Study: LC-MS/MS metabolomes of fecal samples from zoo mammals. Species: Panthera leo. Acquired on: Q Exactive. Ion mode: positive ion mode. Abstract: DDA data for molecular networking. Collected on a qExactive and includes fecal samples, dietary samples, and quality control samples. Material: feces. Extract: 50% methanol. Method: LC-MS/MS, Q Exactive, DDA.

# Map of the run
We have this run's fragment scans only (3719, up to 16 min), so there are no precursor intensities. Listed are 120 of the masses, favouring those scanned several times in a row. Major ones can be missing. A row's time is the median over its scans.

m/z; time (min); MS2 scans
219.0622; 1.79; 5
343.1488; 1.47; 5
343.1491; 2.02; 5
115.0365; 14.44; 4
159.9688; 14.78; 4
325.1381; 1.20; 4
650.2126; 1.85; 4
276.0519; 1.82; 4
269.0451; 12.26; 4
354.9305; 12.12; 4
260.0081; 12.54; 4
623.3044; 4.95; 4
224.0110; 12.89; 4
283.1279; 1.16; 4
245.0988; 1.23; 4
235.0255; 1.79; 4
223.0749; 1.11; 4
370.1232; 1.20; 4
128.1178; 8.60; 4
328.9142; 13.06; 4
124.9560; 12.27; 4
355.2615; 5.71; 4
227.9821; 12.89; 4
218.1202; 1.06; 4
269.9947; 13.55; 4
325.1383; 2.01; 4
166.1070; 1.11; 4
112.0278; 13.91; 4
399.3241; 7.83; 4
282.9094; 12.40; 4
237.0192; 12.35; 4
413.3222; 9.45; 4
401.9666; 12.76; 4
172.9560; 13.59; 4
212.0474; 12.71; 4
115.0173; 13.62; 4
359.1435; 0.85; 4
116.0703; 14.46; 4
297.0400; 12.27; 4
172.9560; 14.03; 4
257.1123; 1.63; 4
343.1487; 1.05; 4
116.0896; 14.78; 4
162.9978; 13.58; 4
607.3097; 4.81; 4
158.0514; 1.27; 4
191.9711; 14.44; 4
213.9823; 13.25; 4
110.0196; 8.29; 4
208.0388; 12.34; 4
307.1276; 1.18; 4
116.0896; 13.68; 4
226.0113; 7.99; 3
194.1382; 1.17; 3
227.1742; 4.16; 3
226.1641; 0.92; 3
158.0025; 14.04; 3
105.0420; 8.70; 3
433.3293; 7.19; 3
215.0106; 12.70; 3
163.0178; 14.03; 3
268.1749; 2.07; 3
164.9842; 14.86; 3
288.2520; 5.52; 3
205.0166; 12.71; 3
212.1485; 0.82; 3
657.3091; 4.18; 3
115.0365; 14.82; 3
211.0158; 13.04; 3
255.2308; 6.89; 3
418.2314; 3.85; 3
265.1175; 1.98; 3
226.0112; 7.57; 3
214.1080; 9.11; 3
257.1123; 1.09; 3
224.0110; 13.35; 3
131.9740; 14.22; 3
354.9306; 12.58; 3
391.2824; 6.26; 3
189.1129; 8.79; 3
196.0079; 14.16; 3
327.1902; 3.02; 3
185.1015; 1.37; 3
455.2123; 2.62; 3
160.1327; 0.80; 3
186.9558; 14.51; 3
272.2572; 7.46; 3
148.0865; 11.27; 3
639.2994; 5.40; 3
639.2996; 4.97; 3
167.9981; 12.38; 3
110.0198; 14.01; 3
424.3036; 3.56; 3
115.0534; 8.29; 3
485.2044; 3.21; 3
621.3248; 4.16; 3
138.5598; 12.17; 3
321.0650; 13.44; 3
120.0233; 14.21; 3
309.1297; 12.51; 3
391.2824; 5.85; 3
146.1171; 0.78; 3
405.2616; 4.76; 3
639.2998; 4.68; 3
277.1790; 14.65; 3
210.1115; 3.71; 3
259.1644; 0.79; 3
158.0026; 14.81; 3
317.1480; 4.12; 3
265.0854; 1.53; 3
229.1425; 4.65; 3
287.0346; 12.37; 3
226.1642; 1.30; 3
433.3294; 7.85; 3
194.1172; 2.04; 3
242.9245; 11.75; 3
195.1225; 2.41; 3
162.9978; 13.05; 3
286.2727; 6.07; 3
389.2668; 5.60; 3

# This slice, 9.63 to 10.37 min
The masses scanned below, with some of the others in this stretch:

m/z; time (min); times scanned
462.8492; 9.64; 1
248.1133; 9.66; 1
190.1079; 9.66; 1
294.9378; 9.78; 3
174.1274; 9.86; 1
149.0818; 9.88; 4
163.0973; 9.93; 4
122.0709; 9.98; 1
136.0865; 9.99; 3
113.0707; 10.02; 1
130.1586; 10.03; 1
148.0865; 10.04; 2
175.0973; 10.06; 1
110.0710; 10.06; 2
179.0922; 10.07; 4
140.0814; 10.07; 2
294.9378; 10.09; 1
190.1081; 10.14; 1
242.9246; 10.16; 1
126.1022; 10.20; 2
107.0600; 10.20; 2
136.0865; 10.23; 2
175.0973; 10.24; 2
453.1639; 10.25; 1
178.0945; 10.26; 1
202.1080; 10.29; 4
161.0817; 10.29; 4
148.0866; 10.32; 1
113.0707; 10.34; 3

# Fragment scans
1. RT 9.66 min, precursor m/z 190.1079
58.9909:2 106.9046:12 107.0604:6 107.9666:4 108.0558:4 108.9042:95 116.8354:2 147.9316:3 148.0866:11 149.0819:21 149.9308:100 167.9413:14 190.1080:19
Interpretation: Composition C9H12N5+; not identified further. This scan alone may not settle the call. Some main peaks are unassigned, so the spectrum may be mixed.

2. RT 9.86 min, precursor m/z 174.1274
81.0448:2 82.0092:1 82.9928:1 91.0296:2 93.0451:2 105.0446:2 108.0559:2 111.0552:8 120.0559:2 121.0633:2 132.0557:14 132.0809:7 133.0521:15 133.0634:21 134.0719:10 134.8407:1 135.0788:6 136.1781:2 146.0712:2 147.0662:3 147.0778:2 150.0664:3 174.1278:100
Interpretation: Tentative composition C12H16N+. This spectrum alone may not be enough to confirm it.

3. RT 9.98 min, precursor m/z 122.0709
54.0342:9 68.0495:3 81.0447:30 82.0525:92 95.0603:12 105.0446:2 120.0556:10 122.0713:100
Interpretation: Composition C6H8N3+; not identified further.
Annotated peaks:
  54.0342: C3H4N+
  81.0447: C4H5N2+
  95.0603: C5H7N2+
  122.0713: precursor

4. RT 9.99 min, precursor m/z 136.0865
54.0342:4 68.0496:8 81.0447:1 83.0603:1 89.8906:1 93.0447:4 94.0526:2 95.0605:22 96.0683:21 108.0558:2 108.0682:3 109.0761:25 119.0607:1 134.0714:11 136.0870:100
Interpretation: Composition C7H10N3+; not identified further.
Annotated peaks:
  54.0342: C3H4N+
  68.0496: C4H6N+
  81.0447: C4H5N2+
  93.0447: C5H5N2+
  95.0605: C5H7N2+
  108.0558: C5H6N3+
  108.0682: C6H8N2+•
  109.0761: C6H9N2+
  119.0607: C7H7N2+
  136.0870: precursor

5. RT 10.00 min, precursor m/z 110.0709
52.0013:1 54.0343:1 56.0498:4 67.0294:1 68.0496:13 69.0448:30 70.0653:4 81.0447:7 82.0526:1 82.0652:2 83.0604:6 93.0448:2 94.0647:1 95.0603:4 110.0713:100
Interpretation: Composition C5H8N3+; not identified further.
Annotated peaks:
  54.0343: C3H4N+
  56.0498: C3H6N+
  68.0496: C4H6N+
  69.0448: C3H5N2+
  70.0653: C4H8N+
  81.0447: C4H5N2+
  83.0604: C4H7N2+
  93.0448: C5H5N2+
  110.0713: precursor

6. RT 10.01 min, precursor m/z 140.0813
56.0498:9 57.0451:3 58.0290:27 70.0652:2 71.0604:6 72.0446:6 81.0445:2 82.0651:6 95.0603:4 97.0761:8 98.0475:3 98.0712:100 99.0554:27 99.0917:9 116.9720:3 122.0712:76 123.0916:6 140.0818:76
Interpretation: Composition C6H10N3O+; not identified further.
Annotated peaks:
  56.0498: C3H6N+
  58.0290: C2H4NO+
  71.0604: C3H7N2+
  72.0446: C3H6NO+
  82.0651: C5H8N+
  97.0761: C5H9N2+
  98.0712: C4H8N3+
  99.0554: C4H7N2O+
  122.0712: C6H8N3+
  140.0818: precursor

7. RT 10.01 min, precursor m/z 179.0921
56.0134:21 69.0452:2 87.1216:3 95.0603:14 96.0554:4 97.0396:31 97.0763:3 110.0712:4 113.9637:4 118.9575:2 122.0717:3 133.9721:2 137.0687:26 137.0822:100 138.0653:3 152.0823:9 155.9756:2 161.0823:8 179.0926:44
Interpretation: Tentative composition C8H11N4O+.
Annotated peaks:
  56.0134: C2H2NO+
  95.0603: C5H7N2+
  96.0554: C4H6N3+
  97.0396: C4H5N2O+
  137.0822: C6H9N4+
  152.0823: C7H10N3O+
  161.0823: C8H9N4+
  179.0926: precursor

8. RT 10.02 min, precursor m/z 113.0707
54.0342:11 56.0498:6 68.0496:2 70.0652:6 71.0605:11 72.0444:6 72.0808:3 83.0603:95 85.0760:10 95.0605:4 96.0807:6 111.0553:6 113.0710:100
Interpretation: Composition C5H9N2O+; not identified further.
Annotated peaks:
  54.0342: C3H4N+
  56.0498: C3H6N+
  70.0652: C4H8N+
  71.0605: C3H7N2+
  72.0444: C3H6NO+
  83.0603: C4H7N2+
  85.0760: C4H9N2+
  95.0605: C5H7N2+
  113.0710: precursor

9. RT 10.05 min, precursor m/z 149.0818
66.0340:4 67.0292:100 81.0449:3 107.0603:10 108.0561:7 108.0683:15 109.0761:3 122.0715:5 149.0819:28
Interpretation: Composition C7H9N4+; not identified further.
Annotated peaks:
  66.0340: C4H4N+
  67.0292: C3H3N2+
  107.0603: C6H7N2+
  108.0561: C5H6N3+
  108.0683: C6H8N2+•
  122.0715: C6H8N3+
  149.0819: precursor

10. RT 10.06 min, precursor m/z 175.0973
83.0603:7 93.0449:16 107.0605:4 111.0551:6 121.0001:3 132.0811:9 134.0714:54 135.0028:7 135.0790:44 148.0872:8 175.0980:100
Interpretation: Composition C9H11N4+; not identified further.
Annotated peaks:
  83.0603: C4H7N2+
  93.0449: C5H5N2+
  107.0605: C6H7N2+
  134.0714: C7H8N3+
  135.0790: C7H9N3+•
  148.0872: C8H10N3+
  175.0980: precursor

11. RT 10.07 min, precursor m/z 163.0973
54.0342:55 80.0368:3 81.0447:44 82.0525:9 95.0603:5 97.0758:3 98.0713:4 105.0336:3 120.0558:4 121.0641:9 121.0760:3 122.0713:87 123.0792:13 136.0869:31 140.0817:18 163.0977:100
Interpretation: Composition C8H11N4+; not identified further.
Annotated peaks:
  54.0342: C3H4N+
  81.0447: C4H5N2+
  95.0603: C5H7N2+
  98.0713: C4H8N3+
  120.0558: C6H6N3+
  121.0641: C6H7N3+•
  122.0713: C6H8N3+
  123.0792: C6H9N3+•
  136.0869: C7H10N3+
  163.0977: precursor

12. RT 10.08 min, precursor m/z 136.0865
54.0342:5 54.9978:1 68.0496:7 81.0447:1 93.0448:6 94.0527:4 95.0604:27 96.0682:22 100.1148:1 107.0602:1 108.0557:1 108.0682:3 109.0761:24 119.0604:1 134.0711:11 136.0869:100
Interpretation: Composition C7H10N3+; not identified further.
Annotated peaks:
  54.0342: C3H4N+
  68.0496: C4H6N+
  81.0447: C4H5N2+
  93.0448: C5H5N2+
  94.0527: C5H6N2+•
  95.0604: C5H7N2+
  107.0602: C6H7N2+
  108.0682: C6H8N2+•
  109.0761: C6H9N2+
  136.0869: precursor

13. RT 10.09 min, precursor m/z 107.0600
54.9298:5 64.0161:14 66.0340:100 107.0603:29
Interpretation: Composition C6H7N2+; not identified further.
Annotated peaks:
  66.0340: C4H4N+
  107.0603: precursor

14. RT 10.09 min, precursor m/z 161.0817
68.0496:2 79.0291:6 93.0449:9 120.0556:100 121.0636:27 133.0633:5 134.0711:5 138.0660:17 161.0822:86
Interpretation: Composition C8H9N4+; not identified further.
Annotated peaks:
  79.0291: C4H3N2+
  93.0449: C5H5N2+
  120.0556: C6H6N3+
  121.0636: C6H7N3+•
  134.0711: C7H8N3+
  161.0822: precursor

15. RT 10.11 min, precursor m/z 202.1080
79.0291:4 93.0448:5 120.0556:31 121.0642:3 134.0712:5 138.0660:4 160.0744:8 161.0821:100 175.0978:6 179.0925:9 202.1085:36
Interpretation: Composition C10H12N5+; not identified further.
Annotated peaks:
  79.0291: C4H3N2+
  93.0448: C5H5N2+
  120.0556: C6H6N3+
  134.0712: C7H8N3+
  161.0821: C8H9N4+
  175.0978: C9H11N4+
  202.1085: precursor

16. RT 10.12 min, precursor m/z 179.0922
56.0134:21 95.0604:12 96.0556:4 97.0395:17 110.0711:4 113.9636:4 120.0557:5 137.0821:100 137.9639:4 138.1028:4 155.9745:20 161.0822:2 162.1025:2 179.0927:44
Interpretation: Tentative composition C8H11N4O+.
Annotated peaks:
  56.0134: C2H2NO+
  95.0604: C5H7N2+
  97.0395: C4H5N2O+
  120.0557: C6H6N3+
  137.0821: C6H9N4+
  179.0927: precursor

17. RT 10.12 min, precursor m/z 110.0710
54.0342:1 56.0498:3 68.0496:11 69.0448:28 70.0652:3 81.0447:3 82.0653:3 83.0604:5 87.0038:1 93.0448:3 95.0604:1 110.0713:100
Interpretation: Composition C5H8N3+; not identified further.
Annotated peaks:
  56.0498: C3H6N+
  68.0496: C4H6N+
  69.0448: C3H5N2+
  70.0652: C4H8N+
  81.0447: C4H5N2+
  83.0604: C4H7N2+
  93.0448: C5H5N2+
  110.0713: precursor

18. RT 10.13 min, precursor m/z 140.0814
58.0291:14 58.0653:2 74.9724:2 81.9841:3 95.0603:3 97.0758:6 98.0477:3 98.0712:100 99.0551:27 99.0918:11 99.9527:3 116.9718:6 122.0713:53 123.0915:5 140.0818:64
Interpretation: Composition C6H10N3O+; not identified further. Likely class: Organonitrogen compounds.
Annotated peaks:
  58.0291: C2H4NO+
  97.0758: C5H9N2+
  98.0712: C4H8N3+
  99.0551: C4H7N2O+
  122.0713: C6H8N3+
  140.0818: precursor

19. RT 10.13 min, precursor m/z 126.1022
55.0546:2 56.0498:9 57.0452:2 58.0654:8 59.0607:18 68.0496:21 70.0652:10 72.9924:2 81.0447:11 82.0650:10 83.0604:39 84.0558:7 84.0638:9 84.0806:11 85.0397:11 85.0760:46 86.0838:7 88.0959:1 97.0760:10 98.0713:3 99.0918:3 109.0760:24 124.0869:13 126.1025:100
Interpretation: Composition C6H12N3+; not identified further.
Annotated peaks:
  56.0498: C3H6N+
  57.0452: C2H5N2+
  58.0654: C3H8N+
  59.0607: C2H7N2+
  68.0496: C4H6N+
  70.0652: C4H8N+
  81.0447: C4H5N2+
  82.0650: C5H8N+
  83.0604: C4H7N2+
  84.0558: C3H6N3+
  84.0806: C5H10N+
  85.0760: C4H9N2+
  97.0760: C5H9N2+
  98.0713: C4H8N3+
  99.0918: C5H11N2+
  109.0760: C6H9N2+
  126.1025: precursor

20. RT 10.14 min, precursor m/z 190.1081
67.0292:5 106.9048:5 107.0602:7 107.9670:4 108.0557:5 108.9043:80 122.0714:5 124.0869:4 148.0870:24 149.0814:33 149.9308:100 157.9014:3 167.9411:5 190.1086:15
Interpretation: Composition C9H12N5+; not identified further. This scan alone may not settle the call. Some main peaks are unassigned, so the spectrum may be mixed.

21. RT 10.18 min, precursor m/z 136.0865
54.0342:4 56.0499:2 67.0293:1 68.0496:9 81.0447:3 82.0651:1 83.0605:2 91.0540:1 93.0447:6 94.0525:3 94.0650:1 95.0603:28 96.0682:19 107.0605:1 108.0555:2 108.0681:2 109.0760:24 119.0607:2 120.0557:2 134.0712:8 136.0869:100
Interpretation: Composition C7H10N3+; not identified further.
Annotated peaks:
  54.0342: C3H4N+
  56.0499: C3H6N+
  68.0496: C4H6N+
  81.0447: C4H5N2+
  83.0605: C4H7N2+
  93.0447: C5H5N2+
  94.0525: C5H6N2+•
  95.0603: C5H7N2+
  108.0555: C5H6N3+
  109.0760: C6H9N2+
  119.0607: C7H7N2+
  120.0557: C6H6N3+
  136.0869: precursor

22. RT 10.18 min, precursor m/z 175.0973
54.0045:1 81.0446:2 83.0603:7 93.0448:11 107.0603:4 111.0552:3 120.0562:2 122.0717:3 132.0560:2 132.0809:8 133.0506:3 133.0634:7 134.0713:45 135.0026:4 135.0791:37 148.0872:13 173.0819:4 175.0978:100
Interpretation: Composition C9H11N4+; not identified further.
Annotated peaks:
  81.0446: C4H5N2+
  83.0603: C4H7N2+
  93.0448: C5H5N2+
  107.0603: C6H7N2+
  120.0562: C6H6N3+
  122.0717: C6H8N3+
  133.0506: C6H5N4+
  133.0634: C7H7N3+•
  134.0713: C7H8N3+
  135.0791: C7H9N3+•
  148.0872: C8H10N3+
  175.0978: precursor

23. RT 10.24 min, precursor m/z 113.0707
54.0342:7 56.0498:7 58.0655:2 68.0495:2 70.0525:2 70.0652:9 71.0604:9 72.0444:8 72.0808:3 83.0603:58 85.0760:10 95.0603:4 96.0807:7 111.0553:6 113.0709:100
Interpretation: Ion C5H9N2O+, likely [M+H]+ of C5H8N2O; structure open.
Annotated peaks:
  54.0342: C3H4N+
  56.0498: C3H6N+
  70.0652: C4H8N+
  71.0604: C3H7N2+
  72.0444: C3H6NO+
  83.0603: C4H7N2+
  85.0760: C4H9N2+
  95.0603: C5H7N2+
  113.0709: precursor

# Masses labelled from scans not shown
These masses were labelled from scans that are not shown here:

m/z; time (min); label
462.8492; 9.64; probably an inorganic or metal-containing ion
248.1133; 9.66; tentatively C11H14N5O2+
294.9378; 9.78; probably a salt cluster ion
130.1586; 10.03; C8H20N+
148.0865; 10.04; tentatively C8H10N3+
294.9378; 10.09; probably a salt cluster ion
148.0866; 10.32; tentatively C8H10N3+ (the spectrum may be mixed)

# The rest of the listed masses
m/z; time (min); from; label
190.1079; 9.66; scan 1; probably C9H12N5+ (the spectrum may be mixed)
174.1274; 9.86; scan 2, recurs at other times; tentatively C12H16N+ (perhaps background, or a peak's tail)
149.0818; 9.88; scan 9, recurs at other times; C7H9N4+ (perhaps background, or a peak's tail)
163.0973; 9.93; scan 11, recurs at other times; C8H11N4+ (perhaps background, or a peak's tail)
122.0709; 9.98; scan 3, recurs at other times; C6H8N3+ (perhaps background, or a peak's tail)
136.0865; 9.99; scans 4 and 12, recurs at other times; C7H10N3+ (perhaps background, or a peak's tail)
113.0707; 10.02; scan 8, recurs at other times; C5H9N2O+ (perhaps background, or a peak's tail)
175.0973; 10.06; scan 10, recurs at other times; C9H11N4+ (perhaps background, or a peak's tail)
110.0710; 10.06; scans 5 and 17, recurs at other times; C5H8N3+ (perhaps background, or a peak's tail)
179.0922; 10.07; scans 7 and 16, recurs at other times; tentatively C8H11N4O+ (perhaps background, or a peak's tail)
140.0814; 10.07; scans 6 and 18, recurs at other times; C6H10N3O+ (perhaps background, or a peak's tail)
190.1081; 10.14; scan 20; probably C9H12N5+ (the spectrum may be mixed)
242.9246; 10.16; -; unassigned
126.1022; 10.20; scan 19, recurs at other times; C6H12N3+ (perhaps background, or a peak's tail)
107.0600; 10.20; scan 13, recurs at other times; C6H7N2+ (perhaps background, or a peak's tail)
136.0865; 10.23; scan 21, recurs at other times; C7H10N3+ (perhaps background, or a peak's tail)
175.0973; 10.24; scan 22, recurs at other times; C9H11N4+ (perhaps background, or a peak's tail)
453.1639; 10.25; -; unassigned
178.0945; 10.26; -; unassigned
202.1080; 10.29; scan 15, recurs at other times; C10H12N5+ (perhaps background, or a peak's tail)
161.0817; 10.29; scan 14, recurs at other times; C8H9N4+ (perhaps background, or a peak's tail)
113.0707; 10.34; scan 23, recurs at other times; probably C5H8N2O [M+H]+ (perhaps background, or a peak's tail)